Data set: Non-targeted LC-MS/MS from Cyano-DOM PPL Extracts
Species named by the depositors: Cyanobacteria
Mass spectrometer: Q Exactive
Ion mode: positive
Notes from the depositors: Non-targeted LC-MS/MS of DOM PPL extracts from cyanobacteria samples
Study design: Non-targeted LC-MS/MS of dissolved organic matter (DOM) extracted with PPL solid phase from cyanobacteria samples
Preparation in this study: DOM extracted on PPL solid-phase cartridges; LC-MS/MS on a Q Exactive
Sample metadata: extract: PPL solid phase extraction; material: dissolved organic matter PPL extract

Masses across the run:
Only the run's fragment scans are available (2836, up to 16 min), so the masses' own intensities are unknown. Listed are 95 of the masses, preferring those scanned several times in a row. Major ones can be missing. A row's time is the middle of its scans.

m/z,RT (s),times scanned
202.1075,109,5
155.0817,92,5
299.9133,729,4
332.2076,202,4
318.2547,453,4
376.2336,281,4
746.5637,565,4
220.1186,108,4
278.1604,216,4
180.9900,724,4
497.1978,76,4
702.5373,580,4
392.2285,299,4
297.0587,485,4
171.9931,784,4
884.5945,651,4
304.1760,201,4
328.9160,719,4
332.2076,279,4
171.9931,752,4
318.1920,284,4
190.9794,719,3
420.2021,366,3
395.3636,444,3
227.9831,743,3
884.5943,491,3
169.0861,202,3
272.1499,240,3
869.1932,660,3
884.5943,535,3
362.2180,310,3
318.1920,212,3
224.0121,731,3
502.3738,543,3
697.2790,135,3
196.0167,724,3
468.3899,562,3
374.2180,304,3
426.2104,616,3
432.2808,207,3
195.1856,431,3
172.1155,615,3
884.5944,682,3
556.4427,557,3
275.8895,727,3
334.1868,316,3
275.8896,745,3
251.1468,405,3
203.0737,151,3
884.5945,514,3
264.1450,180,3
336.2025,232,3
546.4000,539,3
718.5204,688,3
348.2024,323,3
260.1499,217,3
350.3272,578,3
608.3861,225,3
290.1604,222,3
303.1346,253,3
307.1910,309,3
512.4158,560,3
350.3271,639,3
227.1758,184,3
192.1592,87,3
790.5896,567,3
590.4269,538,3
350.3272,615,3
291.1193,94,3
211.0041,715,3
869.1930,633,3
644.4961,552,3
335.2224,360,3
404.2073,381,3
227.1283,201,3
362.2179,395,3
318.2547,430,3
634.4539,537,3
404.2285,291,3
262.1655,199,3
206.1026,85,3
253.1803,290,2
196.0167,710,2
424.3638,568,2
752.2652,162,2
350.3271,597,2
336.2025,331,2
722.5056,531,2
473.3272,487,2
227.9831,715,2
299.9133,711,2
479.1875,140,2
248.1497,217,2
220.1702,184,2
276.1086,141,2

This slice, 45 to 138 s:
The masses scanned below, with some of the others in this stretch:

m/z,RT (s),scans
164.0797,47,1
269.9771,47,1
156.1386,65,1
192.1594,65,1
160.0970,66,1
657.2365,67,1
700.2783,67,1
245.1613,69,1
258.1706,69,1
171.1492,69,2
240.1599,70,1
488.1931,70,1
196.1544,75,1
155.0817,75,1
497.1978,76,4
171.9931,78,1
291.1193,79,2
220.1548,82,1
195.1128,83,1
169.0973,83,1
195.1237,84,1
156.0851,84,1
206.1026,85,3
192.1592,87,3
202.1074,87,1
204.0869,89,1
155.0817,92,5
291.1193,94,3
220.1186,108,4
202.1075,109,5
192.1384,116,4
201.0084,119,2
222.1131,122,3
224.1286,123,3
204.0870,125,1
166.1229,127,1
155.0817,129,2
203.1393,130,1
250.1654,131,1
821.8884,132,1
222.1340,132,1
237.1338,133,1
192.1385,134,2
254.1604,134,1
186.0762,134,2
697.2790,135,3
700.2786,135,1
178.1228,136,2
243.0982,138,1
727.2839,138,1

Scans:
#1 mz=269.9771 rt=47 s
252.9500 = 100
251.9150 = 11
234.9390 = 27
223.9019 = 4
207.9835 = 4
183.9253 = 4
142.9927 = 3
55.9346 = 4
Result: Tentative composition C10H9BrNO3+.
Peaks:
- 252.9500: C10H6BrO3+ (NH3 lost)

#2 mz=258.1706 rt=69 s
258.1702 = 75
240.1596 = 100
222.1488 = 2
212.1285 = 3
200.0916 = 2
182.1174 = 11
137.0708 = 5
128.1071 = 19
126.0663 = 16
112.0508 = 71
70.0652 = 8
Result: Ion C13H24NO4+, likely [M+H]+ of C13H23NO4; structure open.
Peaks:
- 70.0652: C4H8N+
- 128.1071: C7H14NO+
- 182.1174: C10H16NO2+ (C3H8O2 lost)
- 240.1596: C13H22NO3+ (H2O lost)
- 258.1702: C13H24NO4+ (precursor)

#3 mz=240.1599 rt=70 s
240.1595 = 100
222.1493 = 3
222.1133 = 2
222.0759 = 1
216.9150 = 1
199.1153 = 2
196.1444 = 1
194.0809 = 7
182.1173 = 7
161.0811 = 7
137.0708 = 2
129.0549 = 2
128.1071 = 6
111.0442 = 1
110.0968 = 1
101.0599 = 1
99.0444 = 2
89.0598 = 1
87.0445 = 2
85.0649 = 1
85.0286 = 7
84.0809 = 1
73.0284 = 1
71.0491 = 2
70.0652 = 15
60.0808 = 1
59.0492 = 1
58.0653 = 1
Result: Appears at about the same time as scan 2, and the two masses fit one molecule, C13H23NO4, as [M+H]+ there and [M+H-H2O]+ here. That would make the ion C13H22NO3+.
Peaks:
- 58.0653: C3H8N+
- 59.0492: C3H7O+
- 60.0808: C3H10N+
- 70.0652: C4H8N+
- 71.0491: C4H7O+
- 73.0284: C3H5O2+
- 84.0809: C5H10N+
- 85.0286: C4H5O2+
- 85.0649: C5H9O+
- 87.0445: C4H7O2+
- 99.0444: C5H7O2+
- 101.0599: C5H9O2+
- 110.0968: C7H12N+
- 111.0442: C6H7O2+
- 128.1071: C7H14NO+
- 129.0549: C6H9O3+
- 182.1173: C10H16NO2+ (C3H6O lost)
- 222.1493: C13H20NO2+ (H2O lost)
- 240.1595: C13H22NO3+ (precursor)

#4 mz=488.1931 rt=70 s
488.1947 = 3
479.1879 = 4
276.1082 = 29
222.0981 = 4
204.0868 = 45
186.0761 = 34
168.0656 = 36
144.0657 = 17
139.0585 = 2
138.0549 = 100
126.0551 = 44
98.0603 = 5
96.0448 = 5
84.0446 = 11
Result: Ranked ion formulas (unconfirmed): C25H30NO9+, score 0.67; C26H34NO4S2+, score 0.09. Under C25H30NO9+: fragment formulas: 276.1082 C11H18NO7+, 204.0868 C8H14NO5+, 186.0761 C8H12NO4+, 168.0656 C8H10NO3+. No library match.

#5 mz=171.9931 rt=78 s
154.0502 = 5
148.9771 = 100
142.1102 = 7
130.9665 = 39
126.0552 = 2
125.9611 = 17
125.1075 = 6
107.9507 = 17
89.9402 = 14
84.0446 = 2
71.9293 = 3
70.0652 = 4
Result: Likely inorganic or metal-containing ion.

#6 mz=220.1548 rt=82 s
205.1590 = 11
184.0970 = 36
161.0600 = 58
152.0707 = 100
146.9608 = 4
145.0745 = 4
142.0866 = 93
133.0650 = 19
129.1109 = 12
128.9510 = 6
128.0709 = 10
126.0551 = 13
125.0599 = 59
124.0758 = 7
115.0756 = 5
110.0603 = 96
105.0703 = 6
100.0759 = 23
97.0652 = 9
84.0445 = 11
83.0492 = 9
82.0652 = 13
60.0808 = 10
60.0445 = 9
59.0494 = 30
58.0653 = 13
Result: Ion C10H22NO4+, likely [M+H]+ of C10H21NO4; structure open.
Peaks:
- 58.0653: C3H8N+
- 59.0494: C3H7O+
- 60.0445: C2H6NO+
- 60.0808: C3H10N+
- 82.0652: C5H8N+
- 83.0492: C5H7O+
- 84.0445: C4H6NO+
- 97.0652: C6H9O+
- 100.0759: C5H10NO+
- 105.0703: C8H9+
- 110.0603: C6H8NO+
- 115.0756: C6H11O2+
- 124.0758: C7H10NO+
- 125.0599: C7H9O2+
- 142.0866: C7H12NO2+

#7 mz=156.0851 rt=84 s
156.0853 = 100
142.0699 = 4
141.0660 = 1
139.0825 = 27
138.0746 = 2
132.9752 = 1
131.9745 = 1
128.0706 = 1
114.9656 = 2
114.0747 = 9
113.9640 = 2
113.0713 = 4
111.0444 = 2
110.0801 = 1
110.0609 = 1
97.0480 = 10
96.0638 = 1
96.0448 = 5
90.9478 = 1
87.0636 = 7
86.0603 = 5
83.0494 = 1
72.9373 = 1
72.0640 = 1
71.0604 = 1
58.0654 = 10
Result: The ion is C7H11N2O2+. What was isolated is the M+1 isotope of that ion.

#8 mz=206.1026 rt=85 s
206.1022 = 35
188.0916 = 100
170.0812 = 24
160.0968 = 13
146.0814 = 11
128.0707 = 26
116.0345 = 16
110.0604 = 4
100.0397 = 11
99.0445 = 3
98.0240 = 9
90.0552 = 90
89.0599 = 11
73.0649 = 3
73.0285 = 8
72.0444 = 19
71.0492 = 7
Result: Ion C8H16NO5+, likely [M+H]+ of C8H15NO5; structure open. Class: Carboxylic acids and derivatives.
Peaks:
- 71.0492: C4H7O+
- 72.0444: C3H6NO+
- 73.0285: C3H5O2+
- 89.0599: C4H9O2+
- 90.0552: C3H8NO2+
- 98.0240: C4H4NO2+
- 100.0397: C4H6NO2+
- 116.0345: C4H6NO3+ (C4H10O2 lost)
- 128.0707: C6H10NO2+ (C2H6O3 lost)
- 146.0814: C6H12NO3+ (C2H4O2 lost)
- 160.0968: C7H14NO3+ (CH2O2 lost)
- 170.0812: C8H12NO3+ (2 H2O lost)
- 188.0916: C8H14NO4+ (H2O lost)
- 206.1022: C8H16NO5+ (precursor)
Ranked candidates for C8H15NO5 [M+H]+:
- 3-[(2,3-dihydroxy-3-methylbutanoyl)amino]propanoic acid, CC(C)(O)C(O)C(=O)NCCC(=O)O: 0.06
- 3-[(2,4-dihydroxy-3-methylbutanoyl)amino]propanoic acid, CC(CO)C(O)C(=O)NCCC(=O)O: 0.05
- other: 0.89

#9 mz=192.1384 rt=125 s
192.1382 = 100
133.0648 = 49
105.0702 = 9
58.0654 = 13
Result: The ion is C12H18NO+.
Peaks:
- 58.0654: C3H8N+
- 105.0702: C8H9+ (C4H9NO lost)
- 133.0648: C9H9O+ (C3H9N lost)
- 192.1382: C12H18NO+ (precursor)

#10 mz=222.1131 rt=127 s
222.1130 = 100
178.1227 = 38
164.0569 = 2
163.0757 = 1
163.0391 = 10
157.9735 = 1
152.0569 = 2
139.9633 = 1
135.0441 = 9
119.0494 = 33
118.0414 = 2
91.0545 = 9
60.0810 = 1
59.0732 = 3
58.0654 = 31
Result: The ion is C12H16NO3+.
Peaks:
- 58.0654: C3H8N+
- 91.0545: C7H7+
- 119.0494: C8H7O+
- 135.0441: C8H7O2+ (C4H9NO lost)
- 163.0391: C9H7O3+ (C3H9N lost)
- 178.1227: C11H16NO+ (CO2 lost)
- 222.1130: C12H16NO3+ (precursor)
Ranked candidates for C12H16NO3 [M]+:
- C[N+](C)(C)CC(=O)c1ccc(C(=O)O)cc1 (in silico): 0.09
- C[N+](C)(C)C(C(=O)O)C(=O)c1ccccc1 (in silico): 0.07
- other: 0.84

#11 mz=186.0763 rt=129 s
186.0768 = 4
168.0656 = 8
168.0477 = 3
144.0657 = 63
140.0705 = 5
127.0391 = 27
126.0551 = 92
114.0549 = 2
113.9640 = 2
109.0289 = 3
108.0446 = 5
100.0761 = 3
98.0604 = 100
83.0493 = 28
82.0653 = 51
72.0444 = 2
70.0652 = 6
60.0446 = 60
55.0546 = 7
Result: The ion is C8H12NO4+.
Peaks:
- 55.0546: C4H7+
- 60.0446: C2H6NO+
- 70.0652: C4H8N+
- 82.0653: C5H8N+
- 83.0493: C5H7O+
- 98.0604: C5H8NO+ (C3H4O3 lost)
- 108.0446: C6H6NO+ (C2H6O3 lost)
- 126.0551: C6H8NO2+ (C2H4O2 lost)
- 127.0391: C6H7O3+ (C2H5NO lost)
- 140.0705: C7H10NO2+ (CH2O2 lost)
- 144.0657: C6H10NO3+ (C2H2O lost)
- 168.0656: C8H10NO3+ (H2O lost)
- 186.0768: C8H12NO4+ (precursor)

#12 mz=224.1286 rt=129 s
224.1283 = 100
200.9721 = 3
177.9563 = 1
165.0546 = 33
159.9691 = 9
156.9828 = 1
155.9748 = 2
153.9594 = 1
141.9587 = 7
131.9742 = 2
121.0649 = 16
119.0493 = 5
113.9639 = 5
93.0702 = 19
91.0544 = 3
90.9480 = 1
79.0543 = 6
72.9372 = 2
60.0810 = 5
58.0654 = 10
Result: The ion is C12H18NO3+.
Peaks:
- 58.0654: C3H8N+
- 60.0810: C3H10N+
- 79.0543: C6H7+
- 91.0544: C7H7+
- 93.0702: C7H9+
- 119.0493: C8H7O+
- 121.0649: C8H9O+
- 165.0546: C9H9O3+ (C3H9N lost)
- 224.1283: C12H18NO3+ (precursor)

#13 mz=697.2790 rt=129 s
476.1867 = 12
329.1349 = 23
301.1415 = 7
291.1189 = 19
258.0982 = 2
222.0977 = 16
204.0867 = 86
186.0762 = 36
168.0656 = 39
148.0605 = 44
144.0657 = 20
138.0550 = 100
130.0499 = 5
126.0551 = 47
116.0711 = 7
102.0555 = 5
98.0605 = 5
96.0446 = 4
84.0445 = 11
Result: Ion C27H45N4O17+, likely [M+H]+ of C27H44N4O17; structure open.
Peaks:
- 84.0445: C4H6NO+
- 96.0446: C5H6NO+
- 98.0605: C5H8NO+
- 102.0555: C4H8NO2+
- 116.0711: C5H10NO2+
- 126.0551: C6H8NO2+
- 130.0499: C5H8NO3+
- 138.0550: C7H8NO2+
- 144.0657: C6H10NO3+
- 148.0605: C5H10NO4+
- 168.0656: C8H10NO3+
- 186.0762: C8H12NO4+
- 204.0867: C8H14NO5+
- 222.0977: C8H16NO6+
- 291.1189: C11H19N2O7+
- 301.1415: C13H21N2O6+
- 329.1349: C14H21N2O7+
- 476.1867: C19H30N3O11+
Ranked candidates for C27H44N4O17 [M+H]+:
- (NAG)(NAM)-Ae, CC(=O)NC1C(OC2C(CO)OC(O)C(NC(C)=O)C2OC(C)C(=O)NC(C)C(=O)NC(CCC(=O)O)C(=O)O)OC(CO)C(O)C1O: 0.36
- other: 0.64

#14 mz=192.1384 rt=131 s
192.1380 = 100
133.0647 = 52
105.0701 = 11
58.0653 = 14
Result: The ion is C12H18NO+.
Peaks:
- 58.0653: C3H8N+
- 105.0701: C8H9+ (C4H9NO lost)
- 133.0647: C9H9O+ (C3H9N lost)
- 192.1380: C12H18NO+ (precursor)

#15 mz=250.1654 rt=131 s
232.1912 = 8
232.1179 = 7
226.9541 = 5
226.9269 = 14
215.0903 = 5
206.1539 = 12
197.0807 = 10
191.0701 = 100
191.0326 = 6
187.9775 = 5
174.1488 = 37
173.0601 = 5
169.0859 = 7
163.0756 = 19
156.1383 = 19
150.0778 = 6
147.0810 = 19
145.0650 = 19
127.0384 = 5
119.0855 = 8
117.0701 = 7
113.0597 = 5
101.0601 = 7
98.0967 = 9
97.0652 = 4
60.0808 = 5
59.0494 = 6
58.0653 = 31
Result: The ion is C11H24NO5+. This scan alone may not settle the call.

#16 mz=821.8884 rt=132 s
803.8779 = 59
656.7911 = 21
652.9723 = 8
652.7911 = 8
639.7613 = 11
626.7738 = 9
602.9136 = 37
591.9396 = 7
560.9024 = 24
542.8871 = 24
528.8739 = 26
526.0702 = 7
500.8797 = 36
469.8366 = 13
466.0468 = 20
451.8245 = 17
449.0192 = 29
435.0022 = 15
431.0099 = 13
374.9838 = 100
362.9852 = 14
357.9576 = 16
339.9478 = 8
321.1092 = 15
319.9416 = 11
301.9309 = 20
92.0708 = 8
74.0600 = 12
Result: The ion is C32H24Br3KN3O6+.

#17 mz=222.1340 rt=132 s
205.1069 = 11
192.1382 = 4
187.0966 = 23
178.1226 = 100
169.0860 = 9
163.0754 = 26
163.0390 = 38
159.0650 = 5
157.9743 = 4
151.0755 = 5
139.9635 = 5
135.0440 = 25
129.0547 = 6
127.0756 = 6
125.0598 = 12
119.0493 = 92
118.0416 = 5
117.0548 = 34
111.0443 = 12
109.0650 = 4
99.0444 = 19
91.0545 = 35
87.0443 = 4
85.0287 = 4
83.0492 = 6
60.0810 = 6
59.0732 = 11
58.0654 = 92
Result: The ion is C9H20NO5+. This scan alone may not settle the call.
Peaks:
- 83.0492: C5H7O+
- 91.0545: C7H7+
- 99.0444: C5H7O2+
- 111.0443: C6H7O2+
- 117.0548: C5H9O3+
- 119.0493: C8H7O+
- 125.0598: C7H9O2+
- 127.0756: C7H11O2+
- 129.0547: C6H9O3+
- 151.0755: C9H11O2+
- 159.0650: C7H11O4+
- 169.0860: C9H13O3+ (2 H2O + NH3 lost)
- 187.0966: C9H15O4+ (H2O + NH3 lost)
- 205.1069: C9H17O5+ (NH3 lost)

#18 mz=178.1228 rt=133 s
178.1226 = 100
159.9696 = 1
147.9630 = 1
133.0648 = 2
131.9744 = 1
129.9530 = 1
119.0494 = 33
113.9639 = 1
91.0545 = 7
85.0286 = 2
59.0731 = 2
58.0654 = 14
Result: The ion is C11H16NO+.
Peaks:
- 58.0654: C3H8N+
- 91.0545: C7H7+ (C4H9NO lost)
- 119.0494: C8H7O+ (C3H9N lost)
- 133.0648: C9H9O+ (C2H7N lost)
- 178.1226: C11H16NO+ (precursor)
Ranked candidates for C11H16NO [M]+:
- (3-formylphenyl)methyl-trimethylazanium, C[N+](C)(C)Cc1cccc(C=O)c1: 0.15
- (2-formylphenyl)methyl-trimethylazanium, C[N+](C)(C)Cc1ccccc1C=O: 0.15
- trimethyl(phenacyl)azanium, C[N+](C)(C)CC(=O)c1ccccc1: 0.15
- (4-formylphenyl)methyl-trimethylazanium, C[N+](C)(C)Cc1ccc(C=O)cc1: 0.04
- other: 0.51

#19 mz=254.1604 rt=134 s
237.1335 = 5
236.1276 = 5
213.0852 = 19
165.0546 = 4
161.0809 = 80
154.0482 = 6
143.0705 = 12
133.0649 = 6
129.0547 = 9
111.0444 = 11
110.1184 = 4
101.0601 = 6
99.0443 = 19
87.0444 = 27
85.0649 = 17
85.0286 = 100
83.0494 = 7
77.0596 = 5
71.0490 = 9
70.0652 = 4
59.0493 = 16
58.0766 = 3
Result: Ion C10H24NO6+, likely [M+NH4]+ of C10H20O6; structure open. Class: Organooxygen compounds.
Peaks:
- 59.0493: C3H7O+
- 71.0490: C4H7O+
- 77.0596: C3H9O2+
- 83.0494: C5H7O+
- 85.0286: C4H5O2+
- 85.0649: C5H9O+
- 87.0444: C4H7O2+
- 99.0443: C5H7O2+
- 101.0601: C5H9O2+
- 111.0444: C6H7O2+
- 129.0547: C6H9O3+
- 133.0649: C9H9O+
- 143.0705: C7H11O3+
- 161.0809: C7H13O4+
- 237.1335: C10H21O6+ (NH3 lost)

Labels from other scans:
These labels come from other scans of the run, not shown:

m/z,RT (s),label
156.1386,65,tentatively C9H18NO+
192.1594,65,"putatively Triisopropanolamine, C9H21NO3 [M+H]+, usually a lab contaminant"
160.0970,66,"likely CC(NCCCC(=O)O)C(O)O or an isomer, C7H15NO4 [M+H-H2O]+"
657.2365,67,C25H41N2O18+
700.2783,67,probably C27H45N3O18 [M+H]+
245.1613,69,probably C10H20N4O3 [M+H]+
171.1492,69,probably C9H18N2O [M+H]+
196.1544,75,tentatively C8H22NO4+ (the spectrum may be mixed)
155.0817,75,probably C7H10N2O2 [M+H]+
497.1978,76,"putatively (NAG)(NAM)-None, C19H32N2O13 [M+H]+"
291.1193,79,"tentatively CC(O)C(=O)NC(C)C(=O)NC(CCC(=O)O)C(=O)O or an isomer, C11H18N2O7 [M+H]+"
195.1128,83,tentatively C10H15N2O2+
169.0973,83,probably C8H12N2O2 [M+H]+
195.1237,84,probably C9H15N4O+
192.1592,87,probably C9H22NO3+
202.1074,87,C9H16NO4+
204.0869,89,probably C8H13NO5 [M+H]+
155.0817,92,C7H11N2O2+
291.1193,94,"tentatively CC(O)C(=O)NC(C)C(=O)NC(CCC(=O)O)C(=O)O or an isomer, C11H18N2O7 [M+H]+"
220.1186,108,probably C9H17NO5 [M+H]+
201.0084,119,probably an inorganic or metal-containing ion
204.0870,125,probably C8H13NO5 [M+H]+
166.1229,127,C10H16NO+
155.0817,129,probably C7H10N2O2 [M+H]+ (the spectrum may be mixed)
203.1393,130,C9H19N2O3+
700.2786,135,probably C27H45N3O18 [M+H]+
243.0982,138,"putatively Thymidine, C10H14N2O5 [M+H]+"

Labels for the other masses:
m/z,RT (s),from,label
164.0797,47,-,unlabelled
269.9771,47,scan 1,tentatively C10H9BrNO3+
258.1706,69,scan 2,probably C13H23NO4 [M+H]+
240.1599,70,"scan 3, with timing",probably [M+H-H2O]+ of the molecule that gives 258.1706 (C13H23NO4)
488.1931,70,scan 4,unlabelled
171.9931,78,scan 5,probably an inorganic or metal-containing ion
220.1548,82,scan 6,probably C10H21NO4 [M+H]+
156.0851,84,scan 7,perhaps an isotope peak of C7H11N2O2+
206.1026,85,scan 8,probably C8H15NO5 [M+H]+
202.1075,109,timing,probably [M+H-H2O]+ of the molecule that gives 220.1186 (C9H17NO5)
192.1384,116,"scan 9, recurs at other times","C12H18NO+ (perhaps background, or a peak's tail)"
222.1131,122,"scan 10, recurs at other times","C12H16NO3+ (perhaps background, or a peak's tail)"
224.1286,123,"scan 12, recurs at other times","C12H18NO3+ (perhaps background, or a peak's tail)"
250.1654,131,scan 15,probably C11H24NO5+
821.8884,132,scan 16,probably C32H24Br3KN3O6+
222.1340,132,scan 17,probably C9H20NO5+
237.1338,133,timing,probably [M+H]+ of the molecule that gives 254.1604 (C10H20O6)
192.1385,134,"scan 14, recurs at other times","C12H18NO+ (perhaps background, or a peak's tail)"
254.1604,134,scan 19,probably C10H20O6 [M+NH4]+
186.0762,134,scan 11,C8H12NO4+
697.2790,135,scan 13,probably C27H44N4O17 [M+H]+
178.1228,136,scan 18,C11H16NO+
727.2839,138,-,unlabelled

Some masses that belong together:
- At 69 s, 2 masses probably come from one molecule, C13H23NO4: 258.1706 [M+H]+ and 240.1599 [M+H-H2O]+.
- At 108 s, 2 masses probably come from one molecule, C9H17NO5: 220.1186 [M+H]+ and 202.1075 [M+H-H2O]+.
- At 134 s, 2 masses probably come from one molecule, C10H20O6: 254.1604 [M+NH4]+ and 237.1338 [M+H]+.